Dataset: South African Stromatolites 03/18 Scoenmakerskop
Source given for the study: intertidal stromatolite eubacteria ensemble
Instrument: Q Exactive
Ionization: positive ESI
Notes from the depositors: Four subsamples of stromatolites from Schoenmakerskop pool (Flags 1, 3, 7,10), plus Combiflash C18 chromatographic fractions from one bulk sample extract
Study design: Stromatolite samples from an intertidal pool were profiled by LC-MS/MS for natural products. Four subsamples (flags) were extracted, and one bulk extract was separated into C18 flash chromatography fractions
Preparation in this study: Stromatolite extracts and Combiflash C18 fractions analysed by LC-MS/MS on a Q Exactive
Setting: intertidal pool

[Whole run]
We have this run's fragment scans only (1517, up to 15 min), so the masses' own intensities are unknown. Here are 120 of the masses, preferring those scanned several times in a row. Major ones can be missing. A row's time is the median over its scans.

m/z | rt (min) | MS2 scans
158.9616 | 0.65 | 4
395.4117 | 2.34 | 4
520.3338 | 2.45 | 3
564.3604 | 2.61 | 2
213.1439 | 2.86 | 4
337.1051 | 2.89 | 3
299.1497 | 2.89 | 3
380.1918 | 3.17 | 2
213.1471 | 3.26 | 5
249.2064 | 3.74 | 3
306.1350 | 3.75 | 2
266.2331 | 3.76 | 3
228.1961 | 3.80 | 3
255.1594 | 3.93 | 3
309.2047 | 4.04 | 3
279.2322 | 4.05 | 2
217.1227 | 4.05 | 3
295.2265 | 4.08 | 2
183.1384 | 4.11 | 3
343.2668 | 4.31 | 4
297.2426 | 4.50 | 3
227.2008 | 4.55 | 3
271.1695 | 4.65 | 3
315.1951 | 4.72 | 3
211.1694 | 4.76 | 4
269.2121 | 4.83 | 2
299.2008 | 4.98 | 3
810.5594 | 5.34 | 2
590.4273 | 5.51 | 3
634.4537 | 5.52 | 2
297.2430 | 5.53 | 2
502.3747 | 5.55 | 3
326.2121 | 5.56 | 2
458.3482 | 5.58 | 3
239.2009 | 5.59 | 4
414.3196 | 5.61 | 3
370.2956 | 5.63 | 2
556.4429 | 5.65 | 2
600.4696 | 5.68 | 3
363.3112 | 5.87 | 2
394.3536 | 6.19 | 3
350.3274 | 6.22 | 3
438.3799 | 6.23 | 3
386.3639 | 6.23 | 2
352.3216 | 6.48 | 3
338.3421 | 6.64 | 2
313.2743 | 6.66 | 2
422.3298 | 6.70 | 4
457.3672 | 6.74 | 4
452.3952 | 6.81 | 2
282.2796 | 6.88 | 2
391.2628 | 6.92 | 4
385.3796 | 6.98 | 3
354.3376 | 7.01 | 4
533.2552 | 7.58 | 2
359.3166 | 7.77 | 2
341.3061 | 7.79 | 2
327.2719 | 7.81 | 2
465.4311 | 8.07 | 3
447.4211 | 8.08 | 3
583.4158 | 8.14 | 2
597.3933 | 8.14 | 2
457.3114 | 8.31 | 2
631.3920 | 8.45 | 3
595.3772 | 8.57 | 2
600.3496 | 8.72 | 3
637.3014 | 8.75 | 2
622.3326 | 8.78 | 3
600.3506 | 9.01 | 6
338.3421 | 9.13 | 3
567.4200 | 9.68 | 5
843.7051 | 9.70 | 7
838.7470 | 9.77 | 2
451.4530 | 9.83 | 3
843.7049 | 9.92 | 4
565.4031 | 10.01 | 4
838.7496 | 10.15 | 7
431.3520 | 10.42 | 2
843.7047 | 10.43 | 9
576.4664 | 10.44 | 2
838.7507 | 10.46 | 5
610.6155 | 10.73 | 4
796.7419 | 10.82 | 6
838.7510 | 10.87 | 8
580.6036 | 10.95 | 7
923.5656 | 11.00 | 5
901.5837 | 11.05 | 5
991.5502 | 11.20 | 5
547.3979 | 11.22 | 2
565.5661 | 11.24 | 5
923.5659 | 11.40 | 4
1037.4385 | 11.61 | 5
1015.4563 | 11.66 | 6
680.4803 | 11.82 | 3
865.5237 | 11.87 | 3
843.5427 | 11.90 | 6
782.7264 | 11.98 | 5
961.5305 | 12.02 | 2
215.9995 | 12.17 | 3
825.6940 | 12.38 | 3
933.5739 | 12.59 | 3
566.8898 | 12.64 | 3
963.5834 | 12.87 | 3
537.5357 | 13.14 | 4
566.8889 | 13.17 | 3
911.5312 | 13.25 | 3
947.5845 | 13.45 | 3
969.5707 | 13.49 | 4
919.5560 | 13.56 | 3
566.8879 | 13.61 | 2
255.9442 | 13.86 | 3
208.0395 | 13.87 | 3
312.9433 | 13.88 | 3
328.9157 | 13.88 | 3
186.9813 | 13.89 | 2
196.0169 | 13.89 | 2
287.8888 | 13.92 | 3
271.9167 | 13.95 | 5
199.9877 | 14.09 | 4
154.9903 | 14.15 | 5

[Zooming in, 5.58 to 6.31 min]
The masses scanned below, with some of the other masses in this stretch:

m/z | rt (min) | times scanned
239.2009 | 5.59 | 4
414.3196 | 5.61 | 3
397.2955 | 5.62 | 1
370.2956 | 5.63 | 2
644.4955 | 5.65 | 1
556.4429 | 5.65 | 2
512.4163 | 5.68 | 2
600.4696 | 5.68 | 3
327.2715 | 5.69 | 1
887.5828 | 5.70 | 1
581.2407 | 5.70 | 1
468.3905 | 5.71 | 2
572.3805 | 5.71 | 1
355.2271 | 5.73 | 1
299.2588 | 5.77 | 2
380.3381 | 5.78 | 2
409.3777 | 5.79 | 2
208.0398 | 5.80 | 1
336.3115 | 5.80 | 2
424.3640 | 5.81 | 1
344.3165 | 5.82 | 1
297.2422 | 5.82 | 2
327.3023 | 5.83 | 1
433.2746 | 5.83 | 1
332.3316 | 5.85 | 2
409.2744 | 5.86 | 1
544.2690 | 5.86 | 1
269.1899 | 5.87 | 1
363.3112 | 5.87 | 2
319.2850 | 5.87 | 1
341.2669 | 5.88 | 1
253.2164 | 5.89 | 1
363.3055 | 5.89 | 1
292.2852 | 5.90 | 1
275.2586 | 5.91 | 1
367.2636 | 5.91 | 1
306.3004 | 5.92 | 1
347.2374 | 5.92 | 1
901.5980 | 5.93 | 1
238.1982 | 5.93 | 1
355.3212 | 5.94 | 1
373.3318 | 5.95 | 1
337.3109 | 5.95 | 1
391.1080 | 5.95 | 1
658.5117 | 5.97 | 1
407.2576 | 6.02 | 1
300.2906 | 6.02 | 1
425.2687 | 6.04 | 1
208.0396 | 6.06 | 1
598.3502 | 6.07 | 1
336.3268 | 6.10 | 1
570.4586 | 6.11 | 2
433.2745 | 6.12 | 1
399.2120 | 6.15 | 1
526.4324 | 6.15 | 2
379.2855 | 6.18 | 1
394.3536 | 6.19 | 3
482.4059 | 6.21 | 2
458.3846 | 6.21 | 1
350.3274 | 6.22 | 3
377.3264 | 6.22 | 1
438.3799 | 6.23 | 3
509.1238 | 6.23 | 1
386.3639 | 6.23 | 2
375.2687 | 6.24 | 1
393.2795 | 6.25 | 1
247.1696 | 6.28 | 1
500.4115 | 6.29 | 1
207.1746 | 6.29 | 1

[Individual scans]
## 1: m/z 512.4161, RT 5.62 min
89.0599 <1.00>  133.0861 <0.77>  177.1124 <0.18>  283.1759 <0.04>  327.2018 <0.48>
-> Likely formula C26H54O8 ([M+NH4]+, ion C26H58NO8+). Class: Organooxygen compounds.
Peaks:
- 89.0599 = C4H9O2+
- 133.0861 = C6H13O3+
- 177.1124 = C8H17O4+
- 283.1759 = C12H27O7+
- 327.2018 = C14H31O8+

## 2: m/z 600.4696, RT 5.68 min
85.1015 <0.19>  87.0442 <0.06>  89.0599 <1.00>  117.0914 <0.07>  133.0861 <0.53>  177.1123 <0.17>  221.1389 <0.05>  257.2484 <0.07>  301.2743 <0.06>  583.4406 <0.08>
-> Likely formula C30H62O10 ([M+NH4]+, ion C30H66NO10+). Class: Organooxygen compounds.
Structure candidates for C30H62O10 [M+NH4]+, most likely first:
- CCCCCCCCCCOCC(C)OCC(C)OCCOCCOCCOCCOCCOCCOCCO (51%)
- Polidocanol, CCCCCCCCCCCCOCCOCCOCCOCCOCCOCCOCCOCCOCCO (3%)
- something else (46%)
Peaks:
- 85.1015 = C6H13+
- 87.0442 = C4H7O2+
- 89.0599 = C4H9O2+
- 117.0914 = C6H13O2+
- 133.0861 = C6H13O3+
- 177.1123 = C8H17O4+
- 221.1389 = C10H21O5+
- 257.2484 = C16H33O2+
- 301.2743 = C18H37O3+
- 583.4406 = C30H63O10+ (loss of NH3)

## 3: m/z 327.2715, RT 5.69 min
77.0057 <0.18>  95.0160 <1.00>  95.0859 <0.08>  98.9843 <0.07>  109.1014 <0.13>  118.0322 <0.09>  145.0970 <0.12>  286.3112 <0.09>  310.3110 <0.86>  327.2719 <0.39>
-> Fragments with one fitting formula: 109.1014 C8H13+, 95.0859 C7H11+.

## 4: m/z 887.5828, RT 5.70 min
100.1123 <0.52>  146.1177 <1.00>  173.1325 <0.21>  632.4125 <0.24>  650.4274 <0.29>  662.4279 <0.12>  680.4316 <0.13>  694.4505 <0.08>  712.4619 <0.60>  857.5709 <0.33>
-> Mass differences fit CH2O to 857.5709. Fragments with one fitting formula: 173.1325 C13H17+, 146.1177 C7H16NO2+, 100.1123 C6H14N+.

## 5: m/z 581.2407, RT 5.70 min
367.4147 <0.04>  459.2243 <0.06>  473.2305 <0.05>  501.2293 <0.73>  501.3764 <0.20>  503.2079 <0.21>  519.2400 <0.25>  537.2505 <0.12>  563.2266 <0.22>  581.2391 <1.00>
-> Mass differences fit CO2 to 537.2505. Candidate ion formulas, none certain: C32H37O10+ 0.72. Top candidate: [M+H]+ of C32H36O10. If C32H37O10+: assigned ions: 563.2266 C32H35O9+, 537.2505 C31H37O8+, 519.2400 C31H35O7+, 503.2079 C30H31O7+, 501.2293 C31H33O6+.

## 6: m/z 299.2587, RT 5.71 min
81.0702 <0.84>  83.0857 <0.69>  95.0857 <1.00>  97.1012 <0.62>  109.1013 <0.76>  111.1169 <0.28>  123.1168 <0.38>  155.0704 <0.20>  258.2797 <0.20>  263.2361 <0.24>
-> Composition C18H35O3+; not identified further.
Peaks:
- 81.0702 = C6H9+
- 83.0857 = C6H11+
- 95.0857 = C7H11+
- 97.1012 = C7H13+
- 109.1013 = C8H13+
- 111.1169 = C8H15+
- 123.1168 = C9H15+

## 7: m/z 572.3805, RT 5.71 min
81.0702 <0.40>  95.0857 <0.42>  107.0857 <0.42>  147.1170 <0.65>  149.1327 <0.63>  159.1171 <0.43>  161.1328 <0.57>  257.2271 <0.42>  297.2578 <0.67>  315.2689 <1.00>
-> Likely formula C30H50O9 ([M+NH4]+, ion C30H54NO9+).
Peaks:
- 81.0702 = C6H9+
- 95.0857 = C7H11+
- 107.0857 = C8H11+
- 147.1170 = C11H15+
- 149.1327 = C11H17+
- 159.1171 = C12H15+
- 161.1328 = C12H17+
- 257.2271 = C19H29+
- 297.2578 = C22H33+
- 315.2689 = C22H35O+

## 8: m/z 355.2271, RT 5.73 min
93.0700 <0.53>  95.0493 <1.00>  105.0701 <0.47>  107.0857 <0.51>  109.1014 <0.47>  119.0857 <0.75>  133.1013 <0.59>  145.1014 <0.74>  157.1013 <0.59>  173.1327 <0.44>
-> Composition C23H31O3+; not identified further.
Peaks:
- 93.0700 = C7H9+
- 95.0493 = C6H7O+
- 105.0701 = C8H9+
- 107.0857 = C8H11+
- 109.1014 = C8H13+
- 119.0857 = C9H11+
- 133.1013 = C10H13+
- 145.1014 = C11H13+
- 157.1013 = C12H13+
- 173.1327 = C13H17+

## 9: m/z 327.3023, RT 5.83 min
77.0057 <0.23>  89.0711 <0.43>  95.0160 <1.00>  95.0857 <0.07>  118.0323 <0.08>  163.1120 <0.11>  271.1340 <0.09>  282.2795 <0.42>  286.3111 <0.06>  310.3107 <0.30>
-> Fragments with one fitting formula: 95.0857 C7H11+, 89.0711 C3H9N2O+.

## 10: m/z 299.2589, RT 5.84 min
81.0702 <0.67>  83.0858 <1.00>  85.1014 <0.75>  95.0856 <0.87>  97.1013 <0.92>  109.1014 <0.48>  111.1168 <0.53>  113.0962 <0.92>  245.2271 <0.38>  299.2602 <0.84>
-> Level 3: related to FA 18:2, with +H2O (+18.0106 Da). That gives C18H35O3+. Likely change: water added: a hydrated form, or a less dehydrated ion of the same compound. The scaffold is a hypothesis.
Peaks:
- 81.0702 = C6H9+
- 83.0858 = C6H11+
- 85.1014 = C6H13+
- 95.0856 = C7H11+
- 97.1013 = C7H13+
- 109.1014 = C8H13+
- 111.1168 = C8H15+
- 113.0962 = C7H13O+
- 245.2271 = C18H29+ (loss of 3 H2O)
- 299.2602 = C18H35O3+ precursor

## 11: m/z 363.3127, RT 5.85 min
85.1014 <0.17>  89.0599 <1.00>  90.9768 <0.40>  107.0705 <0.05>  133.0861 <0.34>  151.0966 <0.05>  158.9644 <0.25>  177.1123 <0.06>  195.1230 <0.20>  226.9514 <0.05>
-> Likely formula C20H42O5 ([M+H]+, ion C20H43O5+). Class: Organooxygen compounds.
Peaks:
- 85.1014 = C6H13+
- 107.0705 = C4H11O3+
- 151.0966 = C6H15O4+
- 195.1230 = C8H19O5+

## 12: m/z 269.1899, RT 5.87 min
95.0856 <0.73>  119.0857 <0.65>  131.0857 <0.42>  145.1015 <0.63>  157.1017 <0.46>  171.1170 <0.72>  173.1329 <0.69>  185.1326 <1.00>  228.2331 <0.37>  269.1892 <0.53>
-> Composition C19H25O+; not identified further.
Peaks:
- 95.0856 = C7H11+
- 119.0857 = C9H11+
- 131.0857 = C10H11+
- 145.1015 = C11H13+
- 157.1017 = C12H13+
- 171.1170 = C13H15+ (loss of C6H10O)
- 173.1329 = C13H17+ (loss of C6H8O)
- 185.1326 = C14H17+ (loss of C5H8O)
- 269.1892 = C19H25O+ precursor

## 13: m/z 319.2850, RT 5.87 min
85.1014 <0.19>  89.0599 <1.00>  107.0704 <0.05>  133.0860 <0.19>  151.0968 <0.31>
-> Triethylene Glycol Monododecyl Ether, C18H38O4, [M+H]+, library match (level 2). SMILES CCCCCCCCCCCCOCCOCCOCCO Chain, branch and double-bond positions are not determined.
Peaks:
- 85.1014 = C6H13+
- 107.0704 = C4H11O3+
- 151.0968 = C6H15O4+

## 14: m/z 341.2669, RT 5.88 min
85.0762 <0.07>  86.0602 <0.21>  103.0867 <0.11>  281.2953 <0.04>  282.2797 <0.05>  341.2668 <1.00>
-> Elutes with scan 13, and together they fit one molecule, C18H38O4, as [M+H]+ there and [M+Na]+ here. The ion is then C18H38NaO4+.

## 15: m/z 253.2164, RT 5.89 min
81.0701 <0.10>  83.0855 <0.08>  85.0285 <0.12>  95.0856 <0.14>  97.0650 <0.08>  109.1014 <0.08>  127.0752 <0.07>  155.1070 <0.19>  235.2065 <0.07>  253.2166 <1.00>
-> Composition C16H29O2+; not identified further.
Peaks:
- 81.0701 = C6H9+
- 83.0855 = C6H11+
- 85.0285 = C4H5O2+
- 95.0856 = C7H11+
- 97.0650 = C6H9O+
- 109.1014 = C8H13+
- 127.0752 = C7H11O2+
- 155.1070 = C9H15O2+ (loss of C7H14)
- 235.2065 = C16H27O+ (loss of H2O)
- 253.2166 = C16H29O2+ precursor

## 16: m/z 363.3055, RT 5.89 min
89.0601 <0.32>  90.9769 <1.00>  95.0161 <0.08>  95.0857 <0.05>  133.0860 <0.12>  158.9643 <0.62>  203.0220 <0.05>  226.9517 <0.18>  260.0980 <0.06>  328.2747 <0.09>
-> Fragments with one fitting formula: 133.0860 C6H13O3+, 89.0601 C4H9O2+.

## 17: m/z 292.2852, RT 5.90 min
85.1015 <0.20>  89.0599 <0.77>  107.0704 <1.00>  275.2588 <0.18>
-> Tentatively 2-(2-dodecoxyethoxy)ethanol, CCCCCCCCCCCCOCCOCCO or a related isomer (C16H34O3, [M+NH4]+).
Peaks:
- 85.1015 = C6H13+
- 107.0704 = C4H11O3+
- 275.2588 = C16H35O3+ (loss of NH3)

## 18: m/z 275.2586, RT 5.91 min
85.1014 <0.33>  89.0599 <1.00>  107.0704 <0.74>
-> Elutes with scan 17, and the two masses fit one molecule, C16H34O3, as [M+NH4]+ there and [M+H]+ here. Likely 2-(2-dodecoxyethoxy)ethanol, CCCCCCCCCCCCOCCOCCO or a close isomer (C16H34O3, [M+H]+).
Peaks:
- 85.1014 = C6H13+
- 107.0704 = C4H11O3+

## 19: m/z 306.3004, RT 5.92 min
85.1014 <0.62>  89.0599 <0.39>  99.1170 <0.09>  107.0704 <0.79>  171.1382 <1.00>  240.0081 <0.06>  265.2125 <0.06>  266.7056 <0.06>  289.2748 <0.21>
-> Likely formula C17H36O3 ([M+NH4]+, ion C17H40NO3+). Class: Organooxygen compounds.
Structure candidates for C17H36O3 [M+NH4]+, most likely first:
- 2-(2-tridecoxyethoxy)ethanol, CCCCCCCCCCCCCOCCOCCO (16%)
- 2-[2-(11-methyldodecoxy)ethoxy]ethanol, CC(C)CCCCCCCCCCOCCOCCO (8%)
- CCC(C)CCCCCCCCCOCCOCCO (in silico) (3%)
- something else (73%)
Peaks:
- 85.1014 = C6H13+
- 99.1170 = C7H15+
- 107.0704 = C4H11O3+
- 289.2748 = C17H37O3+ (loss of NH3)

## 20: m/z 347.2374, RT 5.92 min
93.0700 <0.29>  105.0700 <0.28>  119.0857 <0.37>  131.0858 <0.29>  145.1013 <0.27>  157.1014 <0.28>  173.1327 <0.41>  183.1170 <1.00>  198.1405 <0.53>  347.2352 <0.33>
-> Ion formula probably C25H31O+.
Peaks:
- 93.0700 = C7H9+
- 105.0700 = C8H9+
- 119.0857 = C9H11+
- 131.0858 = C10H11+
- 145.1013 = C11H13+
- 157.1014 = C12H13+
- 173.1327 = C13H17+
- 183.1170 = C14H15+
- 198.1405 = C15H18+•
- 347.2352 = C25H31O+ precursor

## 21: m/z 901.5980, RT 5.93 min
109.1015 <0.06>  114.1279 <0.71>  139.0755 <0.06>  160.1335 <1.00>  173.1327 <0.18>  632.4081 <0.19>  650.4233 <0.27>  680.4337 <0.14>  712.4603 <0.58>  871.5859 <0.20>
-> Mass differences fit CH2O to 871.5859. Fragments with one fitting formula: 173.1327 C13H17+, 160.1335 C8H18NO2+, 114.1279 C7H16N+, 109.1015 C8H13+.

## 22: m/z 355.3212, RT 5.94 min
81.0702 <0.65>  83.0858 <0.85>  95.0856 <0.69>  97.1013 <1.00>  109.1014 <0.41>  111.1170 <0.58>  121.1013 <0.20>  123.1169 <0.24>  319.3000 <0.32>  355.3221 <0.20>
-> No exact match. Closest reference: Lactobacillic acid, CCCCCCC1CC1CCCCCCCCCC(=O)O ([M+H]+ 297.2788), shifted by +58.0419 (+C3H6O). So [M+H]+ of C22H42O3. The formula is firmer than the structure.
Peaks:
- 81.0702 = C6H9+
- 83.0858 = C6H11+
- 95.0856 = C7H11+
- 97.1013 = C7H13+
- 109.1014 = C8H13+
- 111.1170 = C8H15+
- 121.1013 = C9H13+
- 123.1169 = C9H15+
- 319.3000 = C22H39O+ (loss of 2 H2O)
- 355.3221 = C22H43O3+ precursor

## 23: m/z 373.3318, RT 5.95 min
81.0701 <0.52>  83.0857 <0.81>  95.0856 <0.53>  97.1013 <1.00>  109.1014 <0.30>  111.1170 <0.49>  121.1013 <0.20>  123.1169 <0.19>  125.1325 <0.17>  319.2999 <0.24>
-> Tentatively 11,14-dihydroxydocosanoic acid, CCCCCCCCC(O)CCC(O)CCCCCCCCCC(=O)O or a related isomer (C22H44O4, [M+H]+). Class: Fatty Acyls.
Peaks:
- 81.0701 = C6H9+
- 83.0857 = C6H11+
- 95.0856 = C7H11+
- 97.1013 = C7H13+
- 109.1014 = C8H13+
- 111.1170 = C8H15+
- 121.1013 = C9H13+
- 123.1169 = C9H15+
- 125.1325 = C9H17+
- 319.2999 = C22H39O+ (loss of 3 H2O)

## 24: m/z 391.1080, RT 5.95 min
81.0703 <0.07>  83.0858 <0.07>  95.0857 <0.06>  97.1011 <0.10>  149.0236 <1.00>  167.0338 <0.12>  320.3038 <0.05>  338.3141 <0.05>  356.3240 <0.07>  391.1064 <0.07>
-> Fragments with one fitting formula: 97.1011 C7H13+, 95.0857 C7H11+, 83.0858 C6H11+, 81.0703 C6H9+. Candidate ion formulas, none certain: C17H19N4O5S+ 0.21; C25H15N2O3+ 0.09.

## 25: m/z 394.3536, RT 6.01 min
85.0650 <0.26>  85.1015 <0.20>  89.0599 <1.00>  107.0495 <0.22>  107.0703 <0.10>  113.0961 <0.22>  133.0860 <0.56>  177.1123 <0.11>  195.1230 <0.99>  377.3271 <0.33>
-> Likely formula C21H44O5 ([M+NH4]+, ion C21H48NO5+). Class: Organooxygen compounds.
Structure candidates for C21H44O5 [M+NH4]+, most likely first:
- 2-[2-[2-(2-tridecoxyethoxy)ethoxy]ethoxy]ethanol, CCCCCCCCCCCCCOCCOCCOCCOCCO (13%)
- 2-[2-[2-(2-tridecan-7-yloxyethoxy)ethoxy]ethoxy]ethanol, CCCCCCC(CCCCCC)OCCOCCOCCOCCO (6%)
- CCCCCCCCCCCC(C)OCCOCCOCCOCCO (in silico) (4%)
- something else (77%)
Peaks:
- 85.0650 = C5H9O+
- 85.1015 = C6H13+
- 107.0495 = C7H7O+
- 107.0703 = C4H11O3+
- 113.0961 = C7H13O+
- 195.1230 = C8H19O5+
- 377.3271 = C21H45O5+ (loss of NH3)

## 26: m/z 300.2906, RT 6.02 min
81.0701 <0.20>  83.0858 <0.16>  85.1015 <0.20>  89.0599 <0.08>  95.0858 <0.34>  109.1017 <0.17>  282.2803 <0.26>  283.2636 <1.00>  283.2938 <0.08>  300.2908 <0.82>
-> Likely Palmitoylethanolamide, CCCCCCCCCCCCCCCC(=O)NCCO or a close isomer (C18H37NO2, [M+H]+).
Peaks:
- 81.0701 = C6H9+
- 83.0858 = C6H11+
- 85.1015 = C6H13+
- 95.0858 = C7H11+
- 109.1017 = C8H13+
- 282.2803 = C18H36NO+ (loss of H2O)
- 283.2636 = C18H35O2+ (loss of NH3)
- 300.2908 = C18H38NO2+ precursor

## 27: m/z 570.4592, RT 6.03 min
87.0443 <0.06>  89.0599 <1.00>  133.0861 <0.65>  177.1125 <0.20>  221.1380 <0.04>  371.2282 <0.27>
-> Likely formula C29H60O9 ([M+NH4]+, ion C29H64NO9+). Class: Organooxygen compounds.
Structure candidates for C29H60O9 [M+NH4]+, most likely first:
- CCCCCCCCCCCC(C)OCCOCCOCCOCCOCCOCCOCCOCCO (26%)
- CCCCCCCCCCCCCOCCOCCOCCOCCOCCOCCOCCOCCO (14%)
- CCCCCCCCCCC(CC)OCCOCCOCCOCCOCCOCCOCCOCCO (in silico) (4%)
- CCCCCCC(CCCCCC)OCCOCCOCCOCCOCCOCCOCCOCCO (in silico) (3%)
- something else (53%)
Peaks:
- 87.0443 = C4H7O2+
- 89.0599 = C4H9O2+
- 133.0861 = C6H13O3+
- 177.1125 = C8H17O4+
- 221.1380 = C10H21O5+
- 371.2282 = C16H35O9+

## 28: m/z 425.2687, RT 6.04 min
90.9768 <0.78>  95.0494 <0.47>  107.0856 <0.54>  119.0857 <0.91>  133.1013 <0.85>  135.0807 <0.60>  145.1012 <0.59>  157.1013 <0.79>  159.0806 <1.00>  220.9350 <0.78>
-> Likely formula C27H36O4 ([M+H]+, ion C27H37O4+).
Peaks:
- 95.0494 = C6H7O+
- 107.0856 = C8H11+
- 119.0857 = C9H11+
- 133.1013 = C10H13+
- 135.0807 = C9H11O+
- 145.1012 = C11H13+
- 157.1013 = C12H13+
- 159.0806 = C11H11O+

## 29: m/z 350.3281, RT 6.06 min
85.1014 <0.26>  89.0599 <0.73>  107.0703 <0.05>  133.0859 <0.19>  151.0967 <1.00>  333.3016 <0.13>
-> Tentatively 2-[2-(2-tridecoxyethoxy)ethoxy]ethanol, CCCCCCCCCCCCCOCCOCCOCCO or a related isomer (C19H40O4, [M+NH4]+).
Structure candidates for C19H40O4 [M+NH4]+, most likely first:
- 2-[2-(2-tridecoxyethoxy)ethoxy]ethanol, CCCCCCCCCCCCCOCCOCCOCCO (31%)
- 2-[2-(2-tridecan-2-yloxyethoxy)ethoxy]ethanol, CCCCCCCCCCCC(C)OCCOCCOCCO (9%)
- something else (60%)
Peaks:
- 85.1014 = C6H13+
- 107.0703 = C4H11O3+
- 151.0967 = C6H15O4+
- 333.3016 = C19H41O4+ (loss of NH3)

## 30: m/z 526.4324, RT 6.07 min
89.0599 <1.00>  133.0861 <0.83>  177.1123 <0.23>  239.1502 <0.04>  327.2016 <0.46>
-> Likely formula C27H56O8 ([M+NH4]+, ion C27H60NO8+).
Structure candidates for C27H56O8 [M+NH4]+, most likely first:
- CCCCCCCCCCCCCOCCOCCOCCOCCOCCOCCOCCO (19%)
- CCCCCCCCCCCC(C)OCCOCCOCCOCCOCCOCCOCCO (in silico) (10%)
- something else (71%)
Peaks:
- 239.1502 = C10H23O6+
- 327.2016 = C14H31O8+

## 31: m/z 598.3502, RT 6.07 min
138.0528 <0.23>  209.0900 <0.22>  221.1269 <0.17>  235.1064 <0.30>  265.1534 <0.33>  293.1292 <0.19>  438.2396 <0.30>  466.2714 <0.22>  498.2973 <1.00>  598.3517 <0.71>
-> Candidate ion formulas, none certain: C33H48N3O7+ 0.17.

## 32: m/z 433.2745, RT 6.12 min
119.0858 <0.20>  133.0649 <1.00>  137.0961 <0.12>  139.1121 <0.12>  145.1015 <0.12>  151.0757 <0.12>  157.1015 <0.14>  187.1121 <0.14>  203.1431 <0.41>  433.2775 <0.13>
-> Likely formula C29H36O3 ([M+H]+, ion C29H37O3+).
Peaks:
- 119.0858 = C9H11+
- 133.0649 = C9H9O+
- 137.0961 = C9H13O+
- 139.1121 = C9H15O+
- 145.1015 = C11H13+
- 151.0757 = C9H11O2+
- 157.1015 = C12H13+
- 187.1121 = C13H15O+
- 203.1431 = C14H19O+
- 433.2775 = C29H37O3+ precursor

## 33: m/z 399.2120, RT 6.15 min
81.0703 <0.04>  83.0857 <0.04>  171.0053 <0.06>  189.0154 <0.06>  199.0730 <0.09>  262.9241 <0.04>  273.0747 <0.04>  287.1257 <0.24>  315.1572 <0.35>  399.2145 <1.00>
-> Fragments with one fitting formula: 83.0857 C6H11+, 81.0703 C6H9+.

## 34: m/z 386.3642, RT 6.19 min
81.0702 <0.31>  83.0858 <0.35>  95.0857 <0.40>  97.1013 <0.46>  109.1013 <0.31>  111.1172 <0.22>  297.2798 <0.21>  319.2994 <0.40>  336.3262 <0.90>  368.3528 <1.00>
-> Likely formula C23H47NO3 ([M+H]+, ion C23H48NO3+). Class: Fatty Acyls.
Peaks:
- 81.0702 = C6H9+
- 83.0858 = C6H11+
- 95.0857 = C7H11+
- 97.1013 = C7H13+
- 109.1013 = C8H13+
- 111.1172 = C8H15+
- 297.2798 = C19H37O2+ (loss of C4H11NO)
- 319.2994 = C22H39O+
- 336.3262 = C22H42NO+
- 368.3528 = C23H46NO2+ (loss of H2O)

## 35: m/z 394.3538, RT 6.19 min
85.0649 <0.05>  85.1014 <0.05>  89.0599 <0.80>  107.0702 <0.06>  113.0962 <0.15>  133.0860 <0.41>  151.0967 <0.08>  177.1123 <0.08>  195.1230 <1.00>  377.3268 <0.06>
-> Likely formula C21H44O5 ([M+NH4]+, ion C21H48NO5+). Class: Organooxygen compounds.
Structure candidates for C21H44O5 [M+NH4]+, most likely first:
- 2-[2-[2-(2-tridecoxyethoxy)ethoxy]ethoxy]ethanol, CCCCCCCCCCCCCOCCOCCOCCOCCO (13%)
- 2-[2-[2-(2-tridecan-7-yloxyethoxy)ethoxy]ethoxy]ethanol, CCCCCCC(CCCCCC)OCCOCCOCCOCCO (6%)
- CCCCCCCCCCCC(C)OCCOCCOCCOCCO (in silico) (4%)
- something else (77%)
Peaks:
- 85.0649 = C5H9O+
- 85.1014 = C6H13+
- 107.0702 = C4H11O3+
- 113.0962 = C7H13O+
- 151.0967 = C6H15O4+
- 195.1230 = C8H19O5+
- 377.3268 = C21H45O5+ (loss of NH3)

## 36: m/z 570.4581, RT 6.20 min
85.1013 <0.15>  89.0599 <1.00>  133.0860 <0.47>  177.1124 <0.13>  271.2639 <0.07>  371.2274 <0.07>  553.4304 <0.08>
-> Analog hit: Polidocanol | CCCCCCCCCCCCOCCOCCOCCOCCOCCOCCOCCOCCOCCO | [M+NH4]+ | delta -30.0106 | -CH2O. Likely C29H60O9, observed as [M+NH4]+. The link is tentative.
Peaks:
- 85.1013 = C6H13+
- 89.0599 = C4H9O2+
- 133.0860 = C6H13O3+
- 177.1124 = C8H17O4+
- 271.2639 = C17H35O2+
- 371.2274 = C16H35O9+
- 553.4304 = C29H61O9+ (loss of NH3)

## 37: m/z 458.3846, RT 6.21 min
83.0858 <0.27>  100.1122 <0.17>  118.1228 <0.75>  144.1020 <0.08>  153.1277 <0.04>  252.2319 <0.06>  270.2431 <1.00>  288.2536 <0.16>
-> Composition C26H52NO5+; not identified further.
Peaks:
- 83.0858 = C6H11+
- 100.1122 = C6H14N+
- 118.1228 = C6H16NO+
- 144.1020 = C7H14NO2+
- 153.1277 = C10H17O+
- 252.2319 = C16H30NO+
- 270.2431 = C16H32NO2+
- 288.2536 = C16H34NO3+

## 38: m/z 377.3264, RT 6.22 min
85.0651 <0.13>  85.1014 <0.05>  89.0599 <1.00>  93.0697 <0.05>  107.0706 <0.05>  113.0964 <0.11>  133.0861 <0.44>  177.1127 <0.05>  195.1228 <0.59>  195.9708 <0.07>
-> This mass peaks at the same time as that of scan 25, and the two masses fit one molecule, C21H44O5, as [M+NH4]+ there and [M+H]+ here. So this ion is probably C21H45O5+.
Structure candidates for C21H44O5 [M+H]+, most likely first:
- 2-[2-[2-(2-tridecoxyethoxy)ethoxy]ethoxy]ethanol, CCCCCCCCCCCCCOCCOCCOCCOCCO (46%)
- something else (54%)
Peaks:
- 85.0651 = C5H9O+
- 85.1014 = C6H13+
- 93.0697 = C7H9+
- 107.0706 = C4H11O3+
- 113.0964 = C7H13O+
- 195.1228 = C8H19O5+

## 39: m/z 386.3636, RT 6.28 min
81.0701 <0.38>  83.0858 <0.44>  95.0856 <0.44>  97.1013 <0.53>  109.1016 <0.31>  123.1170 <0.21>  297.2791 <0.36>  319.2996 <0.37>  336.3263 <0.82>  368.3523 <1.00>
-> Likely formula C23H47NO3 ([M+H]+, ion C23H48NO3+).
Peaks:
- 81.0701 = C6H9+
- 83.0858 = C6H11+
- 95.0856 = C7H11+
- 97.1013 = C7H13+
- 109.1016 = C8H13+
- 123.1170 = C9H15+
- 297.2791 = C19H37O2+ (loss of C4H11NO)
- 319.2996 = C22H39O+
- 336.3263 = C22H42NO+
- 368.3523 = C23H46NO2+ (loss of H2O)

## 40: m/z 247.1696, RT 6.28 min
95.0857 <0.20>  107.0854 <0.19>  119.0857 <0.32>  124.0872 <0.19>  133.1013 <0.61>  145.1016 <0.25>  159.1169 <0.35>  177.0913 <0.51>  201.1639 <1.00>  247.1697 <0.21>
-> Composition C16H23O2+; not identified further.
Peaks:
- 95.0857 = C7H11+
- 107.0854 = C8H11+
- 119.0857 = C9H11+
- 133.1013 = C10H13+
- 145.1016 = C11H13+
- 159.1169 = C12H15+ (loss of C4H8O2)
- 177.0913 = C11H13O2+ (loss of C5H10)
- 201.1639 = C15H21+ (loss of CH2O2)
- 247.1697 = C16H23O2+ precursor

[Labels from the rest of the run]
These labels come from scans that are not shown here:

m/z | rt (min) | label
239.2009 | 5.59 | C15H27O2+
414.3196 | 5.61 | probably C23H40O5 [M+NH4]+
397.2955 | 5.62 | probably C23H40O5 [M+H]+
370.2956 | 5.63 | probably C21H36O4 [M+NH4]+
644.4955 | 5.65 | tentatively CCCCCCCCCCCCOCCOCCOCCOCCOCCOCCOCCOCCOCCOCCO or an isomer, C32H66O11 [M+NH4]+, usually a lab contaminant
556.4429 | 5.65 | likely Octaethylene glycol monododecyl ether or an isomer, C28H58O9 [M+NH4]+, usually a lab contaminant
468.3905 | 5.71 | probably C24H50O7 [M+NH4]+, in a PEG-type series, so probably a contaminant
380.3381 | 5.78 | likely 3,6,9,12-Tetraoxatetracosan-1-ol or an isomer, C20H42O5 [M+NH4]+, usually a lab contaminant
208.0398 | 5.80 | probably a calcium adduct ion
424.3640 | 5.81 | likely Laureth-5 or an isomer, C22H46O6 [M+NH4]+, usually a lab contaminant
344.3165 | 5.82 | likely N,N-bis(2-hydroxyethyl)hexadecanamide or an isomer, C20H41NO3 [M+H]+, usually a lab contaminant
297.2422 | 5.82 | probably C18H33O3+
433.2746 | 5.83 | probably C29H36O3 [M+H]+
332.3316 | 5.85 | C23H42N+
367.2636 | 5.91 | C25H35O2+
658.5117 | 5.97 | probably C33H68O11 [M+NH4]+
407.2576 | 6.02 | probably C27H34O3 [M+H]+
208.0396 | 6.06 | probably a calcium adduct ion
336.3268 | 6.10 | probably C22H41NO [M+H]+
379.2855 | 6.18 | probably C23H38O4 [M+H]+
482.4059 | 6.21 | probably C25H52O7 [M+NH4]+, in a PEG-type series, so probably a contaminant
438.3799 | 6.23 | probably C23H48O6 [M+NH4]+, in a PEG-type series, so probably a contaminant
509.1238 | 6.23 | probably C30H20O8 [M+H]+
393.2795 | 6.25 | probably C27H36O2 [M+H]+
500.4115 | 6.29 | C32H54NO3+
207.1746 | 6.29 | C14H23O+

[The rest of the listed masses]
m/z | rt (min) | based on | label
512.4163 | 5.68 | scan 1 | probably C26H54O8 [M+NH4]+, in a PEG-type series, so probably a contaminant
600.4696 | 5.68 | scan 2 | probably C30H62O10 [M+NH4]+, in a PEG-type series, so probably a contaminant
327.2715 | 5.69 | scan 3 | unlabelled
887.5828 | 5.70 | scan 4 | unlabelled
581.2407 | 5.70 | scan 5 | unlabelled
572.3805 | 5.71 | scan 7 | probably C30H50O9 [M+NH4]+
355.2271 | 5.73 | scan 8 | C23H31O3+
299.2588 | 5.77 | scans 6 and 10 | C18H35O3+
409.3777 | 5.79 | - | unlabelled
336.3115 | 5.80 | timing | probably [M+NH4]+ of the molecule that gives 319.2850 (putatively Triethylene Glycol Monododecyl Ether or an isomer), usually a lab contaminant
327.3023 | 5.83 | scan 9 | unlabelled
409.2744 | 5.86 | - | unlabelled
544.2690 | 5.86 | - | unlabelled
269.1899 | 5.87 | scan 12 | C19H25O+
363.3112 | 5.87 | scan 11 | probably C20H42O5 [M+H]+
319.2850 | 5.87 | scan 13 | putatively Triethylene Glycol Monododecyl Ether or an isomer, C18H38O4 [M+H]+, usually a lab contaminant
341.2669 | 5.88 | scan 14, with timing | probably [M+Na]+ of the molecule that gives 319.2850 (putatively Triethylene Glycol Monododecyl Ether or an isomer), usually a lab contaminant
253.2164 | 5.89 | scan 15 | C16H29O2+
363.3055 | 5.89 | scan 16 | unlabelled
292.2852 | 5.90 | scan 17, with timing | probably [M+NH4]+ of the molecule that gives 275.2586 (likely 2-(2-dodecoxyethoxy)ethanol or an isomer), usually a lab contaminant
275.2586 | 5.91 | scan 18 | likely 2-(2-dodecoxyethoxy)ethanol or an isomer, C16H34O3 [M+H]+, usually a lab contaminant
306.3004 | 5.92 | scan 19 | probably C17H36O3 [M+NH4]+, in a PEG-type series, so probably a contaminant
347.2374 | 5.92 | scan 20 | tentatively C25H31O+
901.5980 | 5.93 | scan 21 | unlabelled
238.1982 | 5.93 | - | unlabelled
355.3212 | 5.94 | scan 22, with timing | probably [M+H-H2O]+ of the molecule that gives 373.3318 (tentatively 11,14-dihydroxydocosanoic acid or an isomer)
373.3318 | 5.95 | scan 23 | tentatively 11,14-dihydroxydocosanoic acid or an isomer, C22H44O4 [M+H]+
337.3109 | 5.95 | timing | probably [M+H-2H2O]+ of the molecule that gives 373.3318 (tentatively 11,14-dihydroxydocosanoic acid or an isomer)
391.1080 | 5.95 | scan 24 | unlabelled
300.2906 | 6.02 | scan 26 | likely Palmitoylethanolamide or an isomer, C18H37NO2 [M+H]+
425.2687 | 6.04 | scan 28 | probably C27H36O4 [M+H]+
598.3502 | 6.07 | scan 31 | unlabelled
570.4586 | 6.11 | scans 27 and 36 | probably C29H60O9 [M+NH4]+, in a PEG-type series, so probably a contaminant
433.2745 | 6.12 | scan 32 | probably C29H36O3 [M+H]+
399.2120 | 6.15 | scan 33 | unlabelled
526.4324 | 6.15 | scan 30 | probably C27H56O8 [M+NH4]+, in a PEG-type series, so probably a contaminant
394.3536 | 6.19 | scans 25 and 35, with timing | probably [M+NH4]+ of the molecule that gives 377.3264 (C21H44O5)
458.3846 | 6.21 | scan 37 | C26H52NO5+
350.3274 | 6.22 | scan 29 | tentatively 2-[2-(2-tridecoxyethoxy)ethoxy]ethanol or an isomer, C19H40O4 [M+NH4]+, usually a lab contaminant
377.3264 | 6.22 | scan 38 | probably C21H44O5 [M+H]+
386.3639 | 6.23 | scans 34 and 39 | probably C23H47NO3 [M+H]+
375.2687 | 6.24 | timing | probably [M+H-H2O]+ of the molecule that gives 393.2795 (C27H36O2)
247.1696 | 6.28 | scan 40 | C16H23O2+

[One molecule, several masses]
- At 5.87 min, 3 masses probably come from one molecule, putatively Triethylene Glycol Monododecyl Ether or an isomer (C18H38O4), usually a lab contaminant: 319.2850 [M+H]+, 341.2669 [M+Na]+ and 336.3115 [M+NH4]+.
- At 5.91 min, 2 masses probably come from one molecule, likely 2-(2-dodecoxyethoxy)ethanol or an isomer (C16H34O3), usually a lab contaminant: 275.2586 [M+H]+ and 292.2852 [M+NH4]+.
- At 5.95 min, 3 masses probably come from one molecule, tentatively 11,14-dihydroxydocosanoic acid or an isomer (C22H44O4): 373.3318 [M+H]+, 355.3212 [M+H-H2O]+ and 337.3109 [M+H-2H2O]+.
- At 6.22 min, 2 masses probably come from one molecule, C21H44O5: 377.3264 [M+H]+ and 394.3536 [M+NH4]+.
- At 6.25 min, 2 masses probably come from one molecule, C27H36O2: 393.2795 [M+H]+ and 375.2687 [M+H-H2O]+.